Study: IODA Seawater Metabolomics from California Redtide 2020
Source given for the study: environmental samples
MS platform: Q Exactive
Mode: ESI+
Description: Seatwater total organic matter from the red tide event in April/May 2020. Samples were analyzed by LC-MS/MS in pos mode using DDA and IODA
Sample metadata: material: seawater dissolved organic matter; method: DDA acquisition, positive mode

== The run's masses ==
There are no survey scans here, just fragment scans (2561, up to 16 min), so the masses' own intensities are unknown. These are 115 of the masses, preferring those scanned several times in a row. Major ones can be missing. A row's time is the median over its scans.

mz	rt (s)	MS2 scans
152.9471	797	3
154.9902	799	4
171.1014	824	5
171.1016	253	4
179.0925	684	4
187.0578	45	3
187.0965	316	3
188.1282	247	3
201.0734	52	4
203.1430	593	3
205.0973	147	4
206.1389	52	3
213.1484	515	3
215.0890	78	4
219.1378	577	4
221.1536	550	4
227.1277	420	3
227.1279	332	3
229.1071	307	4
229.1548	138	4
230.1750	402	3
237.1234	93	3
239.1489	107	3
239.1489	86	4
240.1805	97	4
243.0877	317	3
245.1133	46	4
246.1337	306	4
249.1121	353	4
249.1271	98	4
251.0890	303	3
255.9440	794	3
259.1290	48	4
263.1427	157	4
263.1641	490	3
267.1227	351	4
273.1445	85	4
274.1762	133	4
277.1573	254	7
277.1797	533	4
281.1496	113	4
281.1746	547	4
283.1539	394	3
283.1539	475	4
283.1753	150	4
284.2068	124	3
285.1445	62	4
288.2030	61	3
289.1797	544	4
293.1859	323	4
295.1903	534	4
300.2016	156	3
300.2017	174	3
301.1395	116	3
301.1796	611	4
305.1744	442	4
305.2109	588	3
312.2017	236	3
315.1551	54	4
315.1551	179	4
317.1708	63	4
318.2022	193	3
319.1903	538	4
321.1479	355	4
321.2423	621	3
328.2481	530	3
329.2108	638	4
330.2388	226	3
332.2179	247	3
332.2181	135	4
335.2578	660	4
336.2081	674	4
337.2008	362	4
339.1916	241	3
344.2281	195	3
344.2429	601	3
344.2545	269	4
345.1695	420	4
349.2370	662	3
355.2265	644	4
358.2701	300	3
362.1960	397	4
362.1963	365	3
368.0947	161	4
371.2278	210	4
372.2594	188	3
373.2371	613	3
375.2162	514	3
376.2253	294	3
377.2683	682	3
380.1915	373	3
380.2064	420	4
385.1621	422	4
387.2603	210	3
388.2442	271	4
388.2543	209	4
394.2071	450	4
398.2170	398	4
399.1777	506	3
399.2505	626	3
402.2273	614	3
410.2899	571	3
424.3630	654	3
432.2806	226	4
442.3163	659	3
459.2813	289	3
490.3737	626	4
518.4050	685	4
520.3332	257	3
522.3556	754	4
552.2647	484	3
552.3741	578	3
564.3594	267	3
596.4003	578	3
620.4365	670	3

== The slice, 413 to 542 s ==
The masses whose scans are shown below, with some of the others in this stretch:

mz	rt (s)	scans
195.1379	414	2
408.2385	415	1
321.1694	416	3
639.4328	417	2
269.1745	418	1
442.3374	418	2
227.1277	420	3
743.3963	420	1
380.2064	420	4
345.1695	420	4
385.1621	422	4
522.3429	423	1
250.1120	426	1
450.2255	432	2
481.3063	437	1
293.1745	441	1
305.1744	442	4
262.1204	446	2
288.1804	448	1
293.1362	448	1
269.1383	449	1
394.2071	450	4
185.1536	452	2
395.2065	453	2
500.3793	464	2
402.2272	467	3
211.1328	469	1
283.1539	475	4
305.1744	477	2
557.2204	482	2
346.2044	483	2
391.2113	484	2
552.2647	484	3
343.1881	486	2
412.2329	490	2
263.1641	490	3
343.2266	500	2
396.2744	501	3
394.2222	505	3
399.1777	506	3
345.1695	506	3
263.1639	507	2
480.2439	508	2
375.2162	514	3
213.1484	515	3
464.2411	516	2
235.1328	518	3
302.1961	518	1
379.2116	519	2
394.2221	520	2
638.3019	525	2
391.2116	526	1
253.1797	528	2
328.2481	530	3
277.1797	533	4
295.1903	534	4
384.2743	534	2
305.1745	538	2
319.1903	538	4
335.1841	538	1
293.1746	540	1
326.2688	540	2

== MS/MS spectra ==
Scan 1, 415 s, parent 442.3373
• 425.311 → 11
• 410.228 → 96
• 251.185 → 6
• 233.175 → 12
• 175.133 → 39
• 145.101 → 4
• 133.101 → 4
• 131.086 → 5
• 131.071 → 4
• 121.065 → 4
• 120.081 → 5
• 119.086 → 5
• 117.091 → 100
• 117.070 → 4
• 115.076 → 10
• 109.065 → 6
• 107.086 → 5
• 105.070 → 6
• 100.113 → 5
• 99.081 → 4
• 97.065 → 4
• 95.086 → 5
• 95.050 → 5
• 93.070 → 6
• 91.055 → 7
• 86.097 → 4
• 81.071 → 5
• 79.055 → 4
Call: Tentatively PPG (7), CC(O)COC(C)COC(C)COC(C)COC(C)COC(C)COC(C)CO or a related isomer (C21H44O8, [M+NH4]+). Estimated probability 0.68. Class: Organooxygen compounds. This scan alone may not settle the call.
Peak formulas, by exact mass: m/z 425.311 C21H45O8+ (loss of NH3); m/z 251.185 C12H27O5+ (loss of C9H21NO3); m/z 233.175 C12H25O4+; m/z 175.133 C9H19O3+; m/z 131.071 C6H11O3+; m/z 121.065 C8H9O+; m/z 119.086 C9H11+; m/z 117.091 C6H13O2+; m/z 115.076 C6H11O2+; m/z 109.065 C7H9O+; m/z 107.086 C8H11+; m/z 105.070 C8H9+; m/z 95.086 C7H11+; m/z 95.050 C6H7O+; m/z 93.070 C7H9+; m/z 91.055 C7H7+; m/z 81.071 C6H9+; m/z 79.055 C6H7+
Possible structures for C21H44O8 [M+NH4]+ (probability): PPG (7), CC(O)COC(C)COC(C)COC(C)COC(C)COC(C)COC(C)CO, p=20%; CC(O)COCC(C)OCC(C)OCC(C)OCC(C)OCC(C)OCC(C)O, p=3%; OCCCOCCCOCCCOCCCOCCCOCCCOCCCO, p=3%; not listed, p=74%

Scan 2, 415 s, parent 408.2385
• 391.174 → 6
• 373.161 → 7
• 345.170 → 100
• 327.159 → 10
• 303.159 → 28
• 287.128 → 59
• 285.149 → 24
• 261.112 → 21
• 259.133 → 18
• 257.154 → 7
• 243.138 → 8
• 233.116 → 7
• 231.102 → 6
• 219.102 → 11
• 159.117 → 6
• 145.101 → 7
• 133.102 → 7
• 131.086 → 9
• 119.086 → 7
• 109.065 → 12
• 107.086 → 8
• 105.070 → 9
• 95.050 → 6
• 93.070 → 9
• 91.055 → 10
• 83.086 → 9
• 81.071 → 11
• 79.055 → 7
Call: Candidate ion formulas, none certain: C22H34NO6+ 0.66. Assuming C22H34NO6+: peaks explained: 345.170 C20H25O5+, 327.159 C20H23O4+, 303.159 C18H23O4+, 261.112 C15H17O4+, 259.133 C16H19O3+, 257.154 C17H21O2+, 243.138 C16H19O2+, 231.102 C14H15O3+, 219.102 C13H15O3+, 159.117 C12H15+, 119.086 C9H11+, 109.065 C7H9O+, 107.086 C8H11+, 105.070 C8H9+, 95.050 C6H7O+, 93.070 C7H9+, 91.055 C7H7+, 83.086 C6H11+, 81.071 C6H9+, 79.055 C6H7+. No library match.

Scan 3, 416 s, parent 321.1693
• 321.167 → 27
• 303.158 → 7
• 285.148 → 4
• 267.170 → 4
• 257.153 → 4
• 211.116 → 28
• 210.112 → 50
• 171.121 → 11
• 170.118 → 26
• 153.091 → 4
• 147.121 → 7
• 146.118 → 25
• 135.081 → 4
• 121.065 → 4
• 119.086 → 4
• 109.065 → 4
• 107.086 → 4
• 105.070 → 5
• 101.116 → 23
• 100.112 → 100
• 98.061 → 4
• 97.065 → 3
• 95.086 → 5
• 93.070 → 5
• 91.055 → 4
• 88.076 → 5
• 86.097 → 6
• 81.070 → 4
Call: Composition C18H25O5+; not identified further. This scan alone may not settle the call. Much of the strong signal is not assigned to this ion.

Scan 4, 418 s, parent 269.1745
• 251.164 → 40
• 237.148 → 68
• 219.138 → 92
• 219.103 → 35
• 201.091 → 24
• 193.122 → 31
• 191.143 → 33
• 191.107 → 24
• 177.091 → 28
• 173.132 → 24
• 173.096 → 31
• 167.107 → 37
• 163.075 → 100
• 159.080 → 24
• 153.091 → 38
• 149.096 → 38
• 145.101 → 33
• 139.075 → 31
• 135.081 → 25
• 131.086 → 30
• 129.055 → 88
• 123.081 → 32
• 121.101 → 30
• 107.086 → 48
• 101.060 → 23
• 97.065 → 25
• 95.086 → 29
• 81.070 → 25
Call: Composition C15H25O4+; not identified further. Estimated probability 0.99.
Peak formulas, by exact mass: m/z 251.164 C15H23O3+ (loss of H2O); m/z 237.148 C14H21O3+ (loss of CH4O); m/z 219.138 C14H19O2+; m/z 193.122 C12H17O2+ (loss of C3H8O2); m/z 191.143 C13H19O+ (loss of C2H6O3); m/z 191.107 C12H15O2+; m/z 173.132 C13H17+; m/z 173.096 C12H13O+; m/z 167.107 C10H15O2+ (loss of C5H10O2); m/z 153.091 C9H13O2+ (loss of C6H12O2); m/z 149.096 C10H13O+ (loss of C5H12O3); m/z 139.075 C8H11O2+ (loss of C7H14O2); m/z 129.055 C6H9O3+ (loss of C9H16O); m/z 107.086 C8H11+ (loss of C7H14O4); m/z 101.060 C5H9O2+ (loss of C10H16O2); m/z 97.065 C6H9O+ (loss of C9H16O3); m/z 95.086 C7H11+ (loss of C8H14O4); m/z 81.070 C6H9+ (loss of C9H16O4)

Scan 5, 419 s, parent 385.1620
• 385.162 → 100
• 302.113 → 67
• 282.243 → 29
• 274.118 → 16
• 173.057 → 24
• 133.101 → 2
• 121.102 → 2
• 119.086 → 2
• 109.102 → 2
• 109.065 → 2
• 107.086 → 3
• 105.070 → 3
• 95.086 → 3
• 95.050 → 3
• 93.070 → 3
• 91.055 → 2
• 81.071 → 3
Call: Ion C20H26NaO6+, likely [M+Na]+ of C20H26O6; structure open. Estimated probability 0.95.
Peak formulas, by exact mass: m/z 385.162 precursor; m/z 302.113 C15H19NaO5+•; m/z 274.118 C14H19NaO4+•; m/z 173.057 C9H10NaO2+; m/z 105.070 C8H9+; m/z 95.050 C6H7O+
Possible structures for C20H26O6 [M+Na]+ (probability): Enmein, C=C1C(=O)C23CC1CCC2C12COC(O)C1C(C)(C)C(O)CC2OC3=O, p=6%; Secoisolariciresinol, COc1cc(CC(CO)C(CO)Cc2ccc(O)c(OC)c2)ccc1O, p=4%; not listed, p=90%

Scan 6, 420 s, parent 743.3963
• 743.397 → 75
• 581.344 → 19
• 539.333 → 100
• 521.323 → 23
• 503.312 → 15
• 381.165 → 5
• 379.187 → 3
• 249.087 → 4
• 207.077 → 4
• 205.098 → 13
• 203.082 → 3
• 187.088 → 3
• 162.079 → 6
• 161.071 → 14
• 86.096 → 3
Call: Neutral losses: C6H10O5 to 581.344. Candidate ion formulas, none certain: C36H59N2O14+ 0.31. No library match.

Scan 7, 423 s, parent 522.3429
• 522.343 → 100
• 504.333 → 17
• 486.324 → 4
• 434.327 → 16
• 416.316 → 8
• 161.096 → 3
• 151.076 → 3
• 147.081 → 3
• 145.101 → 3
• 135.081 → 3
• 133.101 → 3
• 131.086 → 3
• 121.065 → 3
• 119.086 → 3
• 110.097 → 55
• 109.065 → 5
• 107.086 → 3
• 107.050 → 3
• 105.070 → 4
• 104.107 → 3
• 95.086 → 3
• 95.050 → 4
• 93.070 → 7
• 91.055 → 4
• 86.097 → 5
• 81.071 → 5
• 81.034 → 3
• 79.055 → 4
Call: Composition C29H48NO7+; not identified further. Estimated probability 0.99.
Peak formulas, by exact mass: m/z 522.343 precursor; m/z 504.333 C29H46NO6+ (loss of H2O); m/z 486.324 C29H44NO5+ (loss of 2 H2O); m/z 434.327 C26H44NO4+ (loss of C3H4O3); m/z 416.316 C26H42NO3+ (loss of C3H6O4); m/z 161.096 C11H13O+; m/z 151.076 C9H11O2+; m/z 147.081 C10H11O+; m/z 121.065 C8H9O+; m/z 119.086 C9H11+; m/z 110.097 C7H12N+; m/z 109.065 C7H9O+; m/z 107.086 C8H11+; m/z 107.050 C7H7O+; m/z 105.070 C8H9+; m/z 104.107 C5H14NO+; m/z 95.086 C7H11+; m/z 95.050 C6H7O+; m/z 93.070 C7H9+; m/z 91.055 C7H7+; m/z 86.097 C5H12N+; m/z 81.071 C6H9+; m/z 81.034 C5H5O+; m/z 79.055 C6H7+

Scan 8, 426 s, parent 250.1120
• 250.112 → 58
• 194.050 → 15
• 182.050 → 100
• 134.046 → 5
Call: Composition C11H16N5S+; not identified further. Estimated probability 1.00.
Peak formulas, by exact mass: m/z 250.112 precursor; m/z 194.050 C7H8N5S+ (loss of C4H8); m/z 182.050 C6H8N5S+ (loss of C5H8); m/z 134.046 C5H4N5+ (loss of C6H12S)

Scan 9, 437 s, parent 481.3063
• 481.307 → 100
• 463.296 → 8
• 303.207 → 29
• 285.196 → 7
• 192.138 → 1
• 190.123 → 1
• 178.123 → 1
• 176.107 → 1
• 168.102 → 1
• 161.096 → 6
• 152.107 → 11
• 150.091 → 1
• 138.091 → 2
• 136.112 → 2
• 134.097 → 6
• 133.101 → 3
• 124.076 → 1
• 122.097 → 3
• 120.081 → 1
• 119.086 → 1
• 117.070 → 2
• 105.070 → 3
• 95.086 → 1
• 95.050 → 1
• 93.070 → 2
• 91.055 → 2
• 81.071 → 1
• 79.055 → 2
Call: Composition C29H41N2O4+; not identified further. Estimated probability 0.98.
Peak formulas, by exact mass: m/z 481.307 precursor; m/z 463.296 C29H39N2O3+ (loss of H2O); m/z 303.207 C18H27N2O2+ (loss of C11H14O2); m/z 285.196 C18H25N2O+ (loss of C11H16O3); m/z 192.138 C12H18NO+; m/z 190.123 C12H16NO+; m/z 178.123 C11H16NO+; m/z 176.107 C11H14NO+; m/z 161.096 C11H13O+; m/z 152.107 C9H14NO+; m/z 150.091 C9H12NO+; m/z 138.091 C8H12NO+; m/z 136.112 C9H14N+; m/z 134.097 C9H12N+; m/z 124.076 C7H10NO+; m/z 122.097 C8H12N+; m/z 120.081 C8H10N+; m/z 119.086 C9H11+; m/z 117.070 C9H9+; m/z 105.070 C8H9+; m/z 95.086 C7H11+; m/z 95.050 C6H7O+; m/z 93.070 C7H9+; m/z 91.055 C7H7+; m/z 81.071 C6H9+; m/z 79.055 C6H7+

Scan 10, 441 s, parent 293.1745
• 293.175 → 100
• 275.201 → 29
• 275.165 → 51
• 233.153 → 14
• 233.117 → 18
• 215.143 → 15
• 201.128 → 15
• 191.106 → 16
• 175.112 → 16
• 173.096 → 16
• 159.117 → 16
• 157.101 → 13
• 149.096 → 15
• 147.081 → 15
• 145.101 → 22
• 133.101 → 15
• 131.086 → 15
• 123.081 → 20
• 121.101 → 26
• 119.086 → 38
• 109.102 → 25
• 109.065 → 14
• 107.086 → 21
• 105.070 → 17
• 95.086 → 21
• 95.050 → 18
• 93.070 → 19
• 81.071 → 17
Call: Composition C17H25O4+; not identified further. Estimated probability 1.00.
Peak formulas, by exact mass: m/z 293.175 precursor; m/z 275.165 C17H23O3+ (loss of H2O); m/z 233.153 C15H21O2+ (loss of C2H4O2); m/z 233.117 C14H17O3+ (loss of C3H8O); m/z 215.143 C15H19O+ (loss of C2H6O3); m/z 201.128 C14H17O+ (loss of C3H8O3); m/z 191.106 C12H15O2+ (loss of C5H10O2); m/z 175.112 C12H15O+ (loss of C5H10O3); m/z 173.096 C12H13O+ (loss of C5H12O3); m/z 159.117 C12H15+ (loss of C5H10O4); m/z 157.101 C12H13+ (loss of C5H12O4); m/z 149.096 C10H13O+ (loss of C7H12O3); m/z 147.081 C10H11O+ (loss of C7H14O3); m/z 119.086 C9H11+ (loss of C8H14O4); m/z 109.102 C8H13+ (loss of C9H12O4); m/z 109.065 C7H9O+ (loss of C10H16O3); m/z 107.086 C8H11+ (loss of C9H14O4); m/z 105.070 C8H9+ (loss of C9H16O4); m/z 95.086 C7H11+ (loss of C10H14O4); m/z 95.050 C6H7O+ (loss of C11H18O3); m/z 93.070 C7H9+; m/z 81.071 C6H9+

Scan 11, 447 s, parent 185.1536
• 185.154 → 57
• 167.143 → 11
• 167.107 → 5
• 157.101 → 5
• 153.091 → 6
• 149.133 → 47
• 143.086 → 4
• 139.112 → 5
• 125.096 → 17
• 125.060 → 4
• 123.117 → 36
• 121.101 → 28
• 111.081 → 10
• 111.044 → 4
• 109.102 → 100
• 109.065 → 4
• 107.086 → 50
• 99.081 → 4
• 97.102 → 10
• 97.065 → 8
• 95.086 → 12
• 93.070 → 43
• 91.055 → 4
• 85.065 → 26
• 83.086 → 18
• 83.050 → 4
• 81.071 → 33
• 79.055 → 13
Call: Ion C11H21O2+, likely [M+H]+ of C11H20O2; structure open. Estimated probability 0.89.
Peak formulas, by exact mass: m/z 185.154 precursor; m/z 167.143 C11H19O+ (loss of H2O); m/z 149.133 C11H17+ (loss of 2 H2O); m/z 139.112 C9H15O+ (loss of C2H6O); m/z 125.096 C8H13O+ (loss of C3H8O); m/z 123.117 C9H15+ (loss of C2H6O2); m/z 111.081 C7H11O+ (loss of C4H10O); m/z 109.102 C8H13+ (loss of C3H8O2); m/z 107.086 C8H11+; m/z 99.081 C6H11O+ (loss of C5H10O); m/z 97.102 C7H13+ (loss of C4H8O2); m/z 97.065 C6H9O+ (loss of C5H12O); m/z 95.086 C7H11+ (loss of C4H10O2); m/z 93.070 C7H9+; m/z 91.055 C7H7+; m/z 85.065 C5H9O+ (loss of C6H12O); m/z 83.086 C6H11+ (loss of C5H10O2); m/z 83.050 C5H7O+ (loss of C6H14O); m/z 81.071 C6H9+ (loss of C5H12O2); m/z 79.055 C6H7+

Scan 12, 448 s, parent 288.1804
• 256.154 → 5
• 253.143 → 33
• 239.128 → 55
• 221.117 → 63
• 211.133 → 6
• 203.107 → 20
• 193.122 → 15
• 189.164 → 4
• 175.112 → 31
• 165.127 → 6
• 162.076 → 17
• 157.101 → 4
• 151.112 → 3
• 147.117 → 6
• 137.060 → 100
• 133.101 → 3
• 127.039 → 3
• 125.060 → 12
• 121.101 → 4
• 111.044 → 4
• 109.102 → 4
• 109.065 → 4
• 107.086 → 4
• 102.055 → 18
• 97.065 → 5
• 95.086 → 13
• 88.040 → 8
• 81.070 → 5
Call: Ion C14H26NO5+, likely [M+NH4]+ of C14H22O5; structure open. Estimated probability 0.97.
Peak formulas, by exact mass: m/z 256.154 C13H22NO4+ (loss of CH4O); m/z 253.143 C14H21O4+ (loss of H2O + NH3); m/z 239.128 C13H19O4+; m/z 221.117 C13H17O3+; m/z 211.133 C12H19O3+ (loss of C2H7NO2); m/z 203.107 C13H15O2+; m/z 193.122 C12H17O2+; m/z 175.112 C12H15O+; m/z 165.127 C11H17O+ (loss of C3H9NO4); m/z 162.076 C6H12NO4+ (loss of C8H14O); m/z 147.117 C11H15+; m/z 137.060 C8H9O2+; m/z 125.060 C7H9O2+ (loss of C7H17NO3); m/z 109.102 C8H13+ (loss of C6H13NO5); m/z 109.065 C7H9O+ (loss of C7H17NO4); m/z 97.065 C6H9O+ (loss of C8H17NO4); m/z 95.086 C7H11+ (loss of C7H15NO5); m/z 81.070 C6H9+

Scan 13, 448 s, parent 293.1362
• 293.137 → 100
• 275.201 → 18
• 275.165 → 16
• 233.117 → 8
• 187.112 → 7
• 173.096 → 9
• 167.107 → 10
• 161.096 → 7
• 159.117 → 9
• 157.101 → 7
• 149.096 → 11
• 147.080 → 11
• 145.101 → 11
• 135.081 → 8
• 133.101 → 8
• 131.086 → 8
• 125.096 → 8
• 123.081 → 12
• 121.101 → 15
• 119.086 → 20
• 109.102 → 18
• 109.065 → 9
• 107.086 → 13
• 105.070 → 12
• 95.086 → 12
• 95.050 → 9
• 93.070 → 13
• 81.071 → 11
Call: Elutes with scan 12, and the two masses fit one molecule, C14H22O5, as [M+NH4]+ there and [M+Na]+ here. So this ion is probably C14H22NaO5+.
Peak formulas, by exact mass: m/z 293.137 precursor; m/z 233.117 C14H17O3+; m/z 187.112 C13H15O+; m/z 173.096 C12H13O+; m/z 167.107 C10H15O2+ (loss of C4H7NaO3); m/z 161.096 C11H13O+; m/z 159.117 C12H15+; m/z 157.101 C12H13+; m/z 149.096 C10H13O+ (loss of C4H9NaO4); m/z 147.080 C10H11O+; m/z 125.096 C8H13O+ (loss of C6H9NaO4); m/z 119.086 C9H11+ (loss of C5H11NaO5); m/z 109.102 C8H13+ (loss of C6H9NaO5); m/z 109.065 C7H9O+ (loss of C7H13NaO4); m/z 107.086 C8H11+ (loss of C6H11NaO5); m/z 105.070 C8H9+ (loss of C6H13NaO5); m/z 95.086 C7H11+ (loss of C7H11NaO5); m/z 95.050 C6H7O+ (loss of C8H15NaO4); m/z 93.070 C7H9+; m/z 81.071 C6H9+

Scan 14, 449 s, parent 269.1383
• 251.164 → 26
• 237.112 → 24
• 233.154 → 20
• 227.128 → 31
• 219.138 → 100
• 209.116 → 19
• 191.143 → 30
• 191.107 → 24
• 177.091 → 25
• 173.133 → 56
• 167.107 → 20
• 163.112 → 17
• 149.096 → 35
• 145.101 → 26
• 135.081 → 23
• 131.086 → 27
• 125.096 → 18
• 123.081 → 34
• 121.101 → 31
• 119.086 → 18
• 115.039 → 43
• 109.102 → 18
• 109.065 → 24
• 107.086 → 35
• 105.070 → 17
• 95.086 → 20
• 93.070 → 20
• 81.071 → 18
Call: Composition C14H21O5+; not identified further. Estimated probability 0.99.
Peak formulas, by exact mass: m/z 237.112 C13H17O4+ (loss of CH4O); m/z 227.128 C12H19O4+ (loss of C2H2O); m/z 191.143 C13H19O+ (loss of CH2O4); m/z 191.107 C12H15O2+ (loss of C2H6O3); m/z 177.091 C11H13O2+ (loss of C3H8O3); m/z 173.133 C13H17+ (loss of CH4O5); m/z 167.107 C10H15O2+ (loss of C4H6O3); m/z 163.112 C11H15O+ (loss of C3H6O4); m/z 149.096 C10H13O+ (loss of C4H8O4); m/z 125.096 C8H13O+ (loss of C6H8O4); m/z 119.086 C9H11+ (loss of C5H10O5); m/z 115.039 C5H7O3+ (loss of C9H14O2); m/z 109.102 C8H13+ (loss of C6H8O5); m/z 109.065 C7H9O+ (loss of C7H12O4); m/z 107.086 C8H11+ (loss of C6H10O5); m/z 105.070 C8H9+ (loss of C6H12O5); m/z 95.086 C7H11+ (loss of C7H10O5); m/z 93.070 C7H9+ (loss of C7H12O5); m/z 81.071 C6H9+ (loss of C8H12O5)

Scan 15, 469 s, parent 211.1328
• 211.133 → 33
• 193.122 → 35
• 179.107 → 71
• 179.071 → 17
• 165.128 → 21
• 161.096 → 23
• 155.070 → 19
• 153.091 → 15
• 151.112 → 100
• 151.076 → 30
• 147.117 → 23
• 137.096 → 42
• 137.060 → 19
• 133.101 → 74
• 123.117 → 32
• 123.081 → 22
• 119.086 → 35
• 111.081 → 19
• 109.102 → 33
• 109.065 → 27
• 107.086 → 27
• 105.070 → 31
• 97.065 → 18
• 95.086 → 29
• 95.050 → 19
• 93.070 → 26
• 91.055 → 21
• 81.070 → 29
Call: Neutral losses: H2O to 193.122, CH4O to 179.107, C2H4O2 to 151.112, CH2O2 + H2O to 147.117. Fragments with one fitting formula: 165.128 C11H17O+, 155.070 C8H11O3+, 151.112 C10H15O+, 147.117 C11H15+, 137.096 C9H13O+, 123.117 C9H15+, 119.086 C9H11+, 111.081 C7H11O+, 109.102 C8H13+, 109.065 C7H9O+, 107.086 C8H11+, 105.070 C8H9+, 97.065 C6H9O+, 95.086 C7H11+, 95.050 C6H7O+, 93.070 C7H9+, 91.055 C7H7+, 81.070 C6H9+. No confident formula. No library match.

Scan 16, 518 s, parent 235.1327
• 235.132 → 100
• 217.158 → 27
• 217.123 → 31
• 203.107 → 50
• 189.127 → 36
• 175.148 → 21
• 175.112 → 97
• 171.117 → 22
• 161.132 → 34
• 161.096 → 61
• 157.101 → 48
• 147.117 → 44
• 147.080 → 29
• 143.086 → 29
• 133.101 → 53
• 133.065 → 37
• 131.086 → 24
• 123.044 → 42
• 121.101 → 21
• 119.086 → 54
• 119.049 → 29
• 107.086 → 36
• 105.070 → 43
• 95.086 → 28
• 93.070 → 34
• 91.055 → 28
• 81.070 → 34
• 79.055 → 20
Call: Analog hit: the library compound | COC(=O)C1=CC(O)C23OC1CC2(C)CCC(C(C)C)O3 | [M+H-2H2O]+ | delta -26.0157 | -C2H2. That gives C14H19O3+. Treat the relationship as a lead only.
Peak formulas, by exact mass: m/z 235.132 precursor; m/z 217.123 C14H17O2+ (loss of H2O); m/z 203.107 C13H15O2+ (loss of CH4O); m/z 175.112 C12H15O+ (loss of C2H4O2); m/z 161.096 C11H13O+ (loss of C3H6O2); m/z 157.101 C12H13+ (loss of C2H6O3); m/z 147.117 C11H15+ (loss of C3H4O3); m/z 147.080 C10H11O+ (loss of C4H8O2); m/z 143.086 C11H11+ (loss of C3H8O3); m/z 133.065 C9H9O+ (loss of C5H10O2); m/z 123.044 C7H7O2+ (loss of C7H12O); m/z 119.086 C9H11+ (loss of C5H8O3); m/z 119.049 C8H7O+ (loss of C6H12O2); m/z 107.086 C8H11+ (loss of C6H8O3); m/z 105.070 C8H9+ (loss of C6H10O3); m/z 95.086 C7H11+ (loss of C7H8O3); m/z 93.070 C7H9+ (loss of C7H10O3); m/z 91.055 C7H7+ (loss of C7H12O3); m/z 81.070 C6H9+ (loss of C8H10O3); m/z 79.055 C6H7+ (loss of C8H12O3)

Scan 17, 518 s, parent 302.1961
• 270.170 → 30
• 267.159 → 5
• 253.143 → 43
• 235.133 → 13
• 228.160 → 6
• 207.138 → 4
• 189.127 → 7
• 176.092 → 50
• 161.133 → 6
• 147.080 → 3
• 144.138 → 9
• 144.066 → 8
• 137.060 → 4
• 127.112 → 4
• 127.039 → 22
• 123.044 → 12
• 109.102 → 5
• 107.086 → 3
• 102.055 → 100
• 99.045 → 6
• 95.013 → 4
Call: Composition C15H28NO5+; not identified further. Estimated probability 0.99.
Peak formulas, by exact mass: m/z 270.170 C14H24NO4+ (loss of CH4O); m/z 267.159 C15H23O4+ (loss of H2O + NH3); m/z 253.143 C14H21O4+; m/z 235.133 C14H19O3+; m/z 228.160 C12H22NO3+ (loss of C3H6O2); m/z 207.138 C13H19O2+; m/z 189.127 C13H17O+; m/z 176.092 C7H14NO4+ (loss of C8H14O); m/z 161.133 C12H17+; m/z 144.138 C8H18NO+ (loss of C7H10O4); m/z 144.066 C6H10NO3+ (loss of C9H18O2); m/z 137.060 C8H9O2+; m/z 127.112 C8H15O+ (loss of C7H13NO4); m/z 127.039 C6H7O3+ (loss of C9H21NO2); m/z 123.044 C7H7O2+; m/z 109.102 C8H13+ (loss of C7H15NO5); m/z 102.055 C4H8NO2+; m/z 99.045 C5H7O2+

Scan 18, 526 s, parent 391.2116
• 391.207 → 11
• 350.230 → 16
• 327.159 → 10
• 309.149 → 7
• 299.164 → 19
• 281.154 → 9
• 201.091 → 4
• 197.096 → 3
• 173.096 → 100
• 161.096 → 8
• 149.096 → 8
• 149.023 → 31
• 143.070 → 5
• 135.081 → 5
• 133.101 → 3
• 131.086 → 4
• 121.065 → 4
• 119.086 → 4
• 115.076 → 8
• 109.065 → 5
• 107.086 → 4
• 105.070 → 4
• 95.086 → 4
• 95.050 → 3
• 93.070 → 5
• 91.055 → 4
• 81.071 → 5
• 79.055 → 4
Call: Ion C22H31O6+, likely [M+H]+ of C22H30O6; structure open. Estimated probability 0.94.
Peak formulas, by exact mass: m/z 327.159 C20H23O4+; m/z 309.149 C20H21O3+; m/z 299.164 C19H23O3+ (loss of C3H8O3); m/z 281.154 C19H21O2+; m/z 201.091 C13H13O2+ (loss of C9H18O4); m/z 173.096 C12H13O+; m/z 161.096 C11H13O+; m/z 149.096 C10H13O+; m/z 149.023 C8H5O3+; m/z 143.070 C7H11O3+; m/z 119.086 C9H11+; m/z 115.076 C6H11O2+; m/z 109.065 C7H9O+; m/z 105.070 C8H9+; m/z 93.070 C7H9+; m/z 81.071 C6H9+

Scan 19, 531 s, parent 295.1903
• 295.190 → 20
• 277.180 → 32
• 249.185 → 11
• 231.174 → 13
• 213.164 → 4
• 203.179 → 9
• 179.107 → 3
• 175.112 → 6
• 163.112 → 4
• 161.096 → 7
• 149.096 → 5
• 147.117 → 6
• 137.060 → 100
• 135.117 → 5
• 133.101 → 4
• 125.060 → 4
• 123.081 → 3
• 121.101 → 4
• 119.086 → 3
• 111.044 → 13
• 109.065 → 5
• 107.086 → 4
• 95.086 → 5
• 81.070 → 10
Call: Composition C17H27O4+; not identified further. Estimated probability 0.99.
Peak formulas, by exact mass: m/z 295.190 precursor; m/z 277.180 C17H25O3+ (loss of H2O); m/z 249.185 C16H25O2+ (loss of CH2O2); m/z 231.174 C16H23O+ (loss of CH2O2 + H2O); m/z 213.164 C16H21+; m/z 203.179 C15H23+ (loss of C2H4O4); m/z 175.112 C12H15O+ (loss of C5H12O3); m/z 161.096 C11H13O+ (loss of C6H14O3); m/z 149.096 C10H13O+ (loss of C7H14O3); m/z 147.117 C11H15+ (loss of C6H12O4); m/z 137.060 C8H9O2+ (loss of C9H18O2); m/z 135.117 C10H15+ (loss of C7H12O4); m/z 111.044 C6H7O2+ (loss of C11H20O2); m/z 109.065 C7H9O+ (loss of C10H18O3); m/z 95.086 C7H11+; m/z 81.070 C6H9+

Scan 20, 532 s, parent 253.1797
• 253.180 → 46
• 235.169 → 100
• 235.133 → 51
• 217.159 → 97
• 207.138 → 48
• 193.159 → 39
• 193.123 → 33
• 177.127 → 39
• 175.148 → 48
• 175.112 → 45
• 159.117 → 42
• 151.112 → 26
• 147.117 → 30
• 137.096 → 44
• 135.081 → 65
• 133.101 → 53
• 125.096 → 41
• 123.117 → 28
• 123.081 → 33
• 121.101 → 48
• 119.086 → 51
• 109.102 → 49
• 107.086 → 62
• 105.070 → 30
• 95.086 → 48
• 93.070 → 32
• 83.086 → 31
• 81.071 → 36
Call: Composition C15H25O3+; not identified further. Estimated probability 1.00.
Peak formulas, by exact mass: m/z 253.180 precursor; m/z 235.169 C15H23O2+ (loss of H2O); m/z 217.159 C15H21O+ (loss of 2 H2O); m/z 207.138 C13H19O2+ (loss of C2H6O); m/z 193.159 C13H21O+ (loss of C2H4O2); m/z 193.123 C12H17O2+ (loss of C3H8O); m/z 177.127 C12H17O+ (loss of C3H8O2); m/z 175.148 C13H19+ (loss of C2H6O3); m/z 175.112 C12H15O+; m/z 159.117 C12H15+; m/z 151.112 C10H15O+ (loss of C5H10O2); m/z 147.117 C11H15+ (loss of C4H10O3); m/z 137.096 C9H13O+ (loss of C6H12O2); m/z 125.096 C8H13O+ (loss of C7H12O2); m/z 123.117 C9H15+ (loss of C6H10O3); m/z 119.086 C9H11+ (loss of C6H14O3); m/z 109.102 C8H13+ (loss of C7H12O3); m/z 107.086 C8H11+ (loss of C7H14O3); m/z 105.070 C8H9+ (loss of C7H16O3); m/z 95.086 C7H11+ (loss of C8H14O3); m/z 93.070 C7H9+ (loss of C8H16O3); m/z 83.086 C6H11+ (loss of C9H14O3); m/z 81.071 C6H9+ (loss of C9H16O3)

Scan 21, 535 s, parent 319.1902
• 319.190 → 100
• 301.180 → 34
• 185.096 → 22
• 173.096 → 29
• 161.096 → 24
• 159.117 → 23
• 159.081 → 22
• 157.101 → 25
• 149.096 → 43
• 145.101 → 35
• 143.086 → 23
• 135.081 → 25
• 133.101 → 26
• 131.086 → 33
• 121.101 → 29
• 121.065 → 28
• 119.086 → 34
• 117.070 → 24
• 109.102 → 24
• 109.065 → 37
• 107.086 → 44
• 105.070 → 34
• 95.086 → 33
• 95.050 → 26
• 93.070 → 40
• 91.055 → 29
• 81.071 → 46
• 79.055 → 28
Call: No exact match. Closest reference: FA 18:4+1O, CCC=CCC1C(=O)C=CC1CCCCCCCC(=O)O ([M+H-H2O]+ 275.2006), shifted by +43.9898 (+CO2). Ion formula C19H27O4+. Probably a carboxyl group added; the site is not known. The formula is firmer than the structure.
Peak formulas, by exact mass: m/z 319.190 precursor; m/z 301.180 C19H25O3+ (loss of H2O); m/z 173.096 C12H13O+ (loss of C7H14O3); m/z 161.096 C11H13O+ (loss of C8H14O3); m/z 159.117 C12H15+ (loss of C7H12O4); m/z 157.101 C12H13+ (loss of C7H14O4); m/z 149.096 C10H13O+ (loss of C9H14O3); m/z 143.086 C11H11+ (loss of C8H16O4); m/z 121.065 C8H9O+ (loss of C11H18O3); m/z 119.086 C9H11+; m/z 117.070 C9H9+; m/z 109.102 C8H13+; m/z 109.065 C7H9O+; m/z 107.086 C8H11+; m/z 105.070 C8H9+; m/z 95.086 C7H11+; m/z 95.050 C6H7O+; m/z 93.070 C7H9+; m/z 91.055 C7H7+; m/z 81.071 C6H9+; m/z 79.055 C6H7+

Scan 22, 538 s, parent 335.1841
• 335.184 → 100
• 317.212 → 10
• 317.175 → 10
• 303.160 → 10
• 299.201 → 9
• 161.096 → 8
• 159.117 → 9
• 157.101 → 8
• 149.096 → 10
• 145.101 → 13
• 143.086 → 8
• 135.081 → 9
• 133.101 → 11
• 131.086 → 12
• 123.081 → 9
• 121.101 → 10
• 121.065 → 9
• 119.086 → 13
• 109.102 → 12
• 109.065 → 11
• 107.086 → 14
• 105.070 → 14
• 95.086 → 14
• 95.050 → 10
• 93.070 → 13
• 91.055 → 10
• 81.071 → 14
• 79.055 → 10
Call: Composition C19H27O5+; not identified further. This scan alone may not settle the call. Estimated probability 0.97.
Peak formulas, by exact mass: m/z 335.184 precursor; m/z 317.175 C19H25O4+ (loss of H2O); m/z 303.160 C18H23O4+ (loss of CH4O); m/z 161.096 C11H13O+ (loss of C8H14O4); m/z 159.117 C12H15+ (loss of C7H12O5); m/z 157.101 C12H13+ (loss of C7H14O5); m/z 149.096 C10H13O+ (loss of C9H14O4); m/z 143.086 C11H11+ (loss of C8H16O5); m/z 121.065 C8H9O+; m/z 119.086 C9H11+; m/z 109.102 C8H13+; m/z 109.065 C7H9O+; m/z 107.086 C8H11+; m/z 105.070 C8H9+; m/z 95.086 C7H11+; m/z 95.050 C6H7O+; m/z 93.070 C7H9+; m/z 91.055 C7H7+; m/z 81.071 C6H9+; m/z 79.055 C6H7+

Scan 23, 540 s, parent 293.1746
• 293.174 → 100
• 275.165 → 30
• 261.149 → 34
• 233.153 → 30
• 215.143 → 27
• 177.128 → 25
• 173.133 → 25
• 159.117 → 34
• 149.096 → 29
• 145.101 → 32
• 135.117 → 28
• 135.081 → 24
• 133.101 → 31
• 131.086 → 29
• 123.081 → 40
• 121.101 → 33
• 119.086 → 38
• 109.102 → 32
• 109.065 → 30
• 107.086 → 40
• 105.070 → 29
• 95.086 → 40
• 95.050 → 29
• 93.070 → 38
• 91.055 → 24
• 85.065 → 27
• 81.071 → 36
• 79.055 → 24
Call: Composition C17H25O4+; not identified further. This scan alone may not settle the call. Estimated probability 0.98.
Peak formulas, by exact mass: m/z 293.174 precursor; m/z 275.165 C17H23O3+ (loss of H2O); m/z 261.149 C16H21O3+ (loss of CH4O); m/z 233.153 C15H21O2+ (loss of C2H4O2); m/z 215.143 C15H19O+ (loss of C2H6O3); m/z 177.128 C12H17O+ (loss of C5H8O3); m/z 173.133 C13H17+ (loss of C4H8O4); m/z 159.117 C12H15+ (loss of C5H10O4); m/z 149.096 C10H13O+ (loss of C7H12O3); m/z 135.117 C10H15+ (loss of C7H10O4); m/z 119.086 C9H11+ (loss of C8H14O4); m/z 109.102 C8H13+ (loss of C9H12O4); m/z 109.065 C7H9O+ (loss of C10H16O3); m/z 107.086 C8H11+ (loss of C9H14O4); m/z 105.070 C8H9+ (loss of C9H16O4); m/z 95.086 C7H11+ (loss of C10H14O4); m/z 95.050 C6H7O+ (loss of C11H18O3); m/z 93.070 C7H9+; m/z 91.055 C7H7+; m/z 85.065 C5H9O+; m/z 81.071 C6H9+; m/z 79.055 C6H7+

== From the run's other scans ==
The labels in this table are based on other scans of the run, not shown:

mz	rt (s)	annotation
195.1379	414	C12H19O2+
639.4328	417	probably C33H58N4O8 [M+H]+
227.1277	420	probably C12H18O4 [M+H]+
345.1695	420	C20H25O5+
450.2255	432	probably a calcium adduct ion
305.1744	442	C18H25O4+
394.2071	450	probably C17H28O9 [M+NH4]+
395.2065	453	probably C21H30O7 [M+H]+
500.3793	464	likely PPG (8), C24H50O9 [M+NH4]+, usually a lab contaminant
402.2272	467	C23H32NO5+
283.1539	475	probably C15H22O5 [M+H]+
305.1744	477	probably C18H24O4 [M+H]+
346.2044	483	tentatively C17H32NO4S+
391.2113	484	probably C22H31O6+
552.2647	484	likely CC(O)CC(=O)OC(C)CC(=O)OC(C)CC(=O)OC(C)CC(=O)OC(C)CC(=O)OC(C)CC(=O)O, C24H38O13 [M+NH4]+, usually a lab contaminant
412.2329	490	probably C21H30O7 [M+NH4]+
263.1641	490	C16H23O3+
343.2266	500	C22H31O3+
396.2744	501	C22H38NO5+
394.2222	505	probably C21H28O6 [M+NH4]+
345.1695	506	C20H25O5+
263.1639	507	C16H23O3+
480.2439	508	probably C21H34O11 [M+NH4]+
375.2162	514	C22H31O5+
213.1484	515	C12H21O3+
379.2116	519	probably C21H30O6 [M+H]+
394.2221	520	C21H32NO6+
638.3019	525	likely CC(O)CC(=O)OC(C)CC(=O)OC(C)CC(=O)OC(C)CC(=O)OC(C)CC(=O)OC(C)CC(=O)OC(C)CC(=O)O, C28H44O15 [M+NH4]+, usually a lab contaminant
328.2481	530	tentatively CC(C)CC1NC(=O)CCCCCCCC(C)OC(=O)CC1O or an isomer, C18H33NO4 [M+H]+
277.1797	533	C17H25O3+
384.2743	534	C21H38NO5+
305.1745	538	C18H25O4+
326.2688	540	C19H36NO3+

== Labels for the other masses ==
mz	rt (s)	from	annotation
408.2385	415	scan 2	not assigned
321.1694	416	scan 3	probably C18H25O5+ (the spectrum may be mixed)
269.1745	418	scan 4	C15H25O4+
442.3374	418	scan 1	tentatively PPG (7) or an isomer, C21H44O8 [M+NH4]+, usually a lab contaminant
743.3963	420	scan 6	not assigned
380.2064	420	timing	probably [M+NH4]+ of the molecule that gives 385.1621 (C20H26O6)
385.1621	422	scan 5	probably C20H26O6 [M+Na]+
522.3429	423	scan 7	C29H48NO7+
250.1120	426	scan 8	C11H16N5S+
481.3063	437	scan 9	C29H41N2O4+
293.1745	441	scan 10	C17H25O4+
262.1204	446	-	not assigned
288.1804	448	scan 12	probably C14H22O5 [M+NH4]+
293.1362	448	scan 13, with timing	probably [M+Na]+ of the molecule that gives 288.1804 (C14H22O5)
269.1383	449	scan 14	C14H21O5+
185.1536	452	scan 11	probably C11H20O2 [M+H]+
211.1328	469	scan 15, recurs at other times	not assigned (perhaps background, or a peak's tail)
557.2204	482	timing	probably [M+Na]+ of the molecule that gives 552.2647 (C24H38O13), usually a lab contaminant
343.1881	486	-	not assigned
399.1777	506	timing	probably [M+Na]+ of the molecule that gives 394.2222 (C21H28O6)
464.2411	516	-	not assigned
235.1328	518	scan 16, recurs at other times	C14H19O3+ (perhaps background, or a peak's tail)
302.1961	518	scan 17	C15H28NO5+
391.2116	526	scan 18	probably C22H30O6 [M+H]+
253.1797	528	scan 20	C15H25O3+
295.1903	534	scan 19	C17H27O4+
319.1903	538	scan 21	C19H27O4+
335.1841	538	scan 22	probably C19H27O5+
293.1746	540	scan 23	probably C17H25O4+

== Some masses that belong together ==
- At 422 s, 2 masses probably come from one molecule, C20H26O6: 385.1621 [M+Na]+ and 380.2064 [M+NH4]+.
- At 448 s, 2 masses probably come from one molecule, C14H22O5: 288.1804 [M+NH4]+ and 293.1362 [M+Na]+.
- At 484 s, 2 masses probably come from one molecule, likely CC(O)CC(=O)OC(C)CC(=O)OC(C)CC(=O)OC(C)CC(=O)OC(C)CC(=O)OC(C)CC(=O)O (C24H38O13), usually a lab contaminant: 552.2647 [M+NH4]+ and 557.2204 [M+Na]+.
- At 505 s, 2 masses probably come from one molecule, C21H28O6: 394.2222 [M+NH4]+ and 399.1777 [M+Na]+.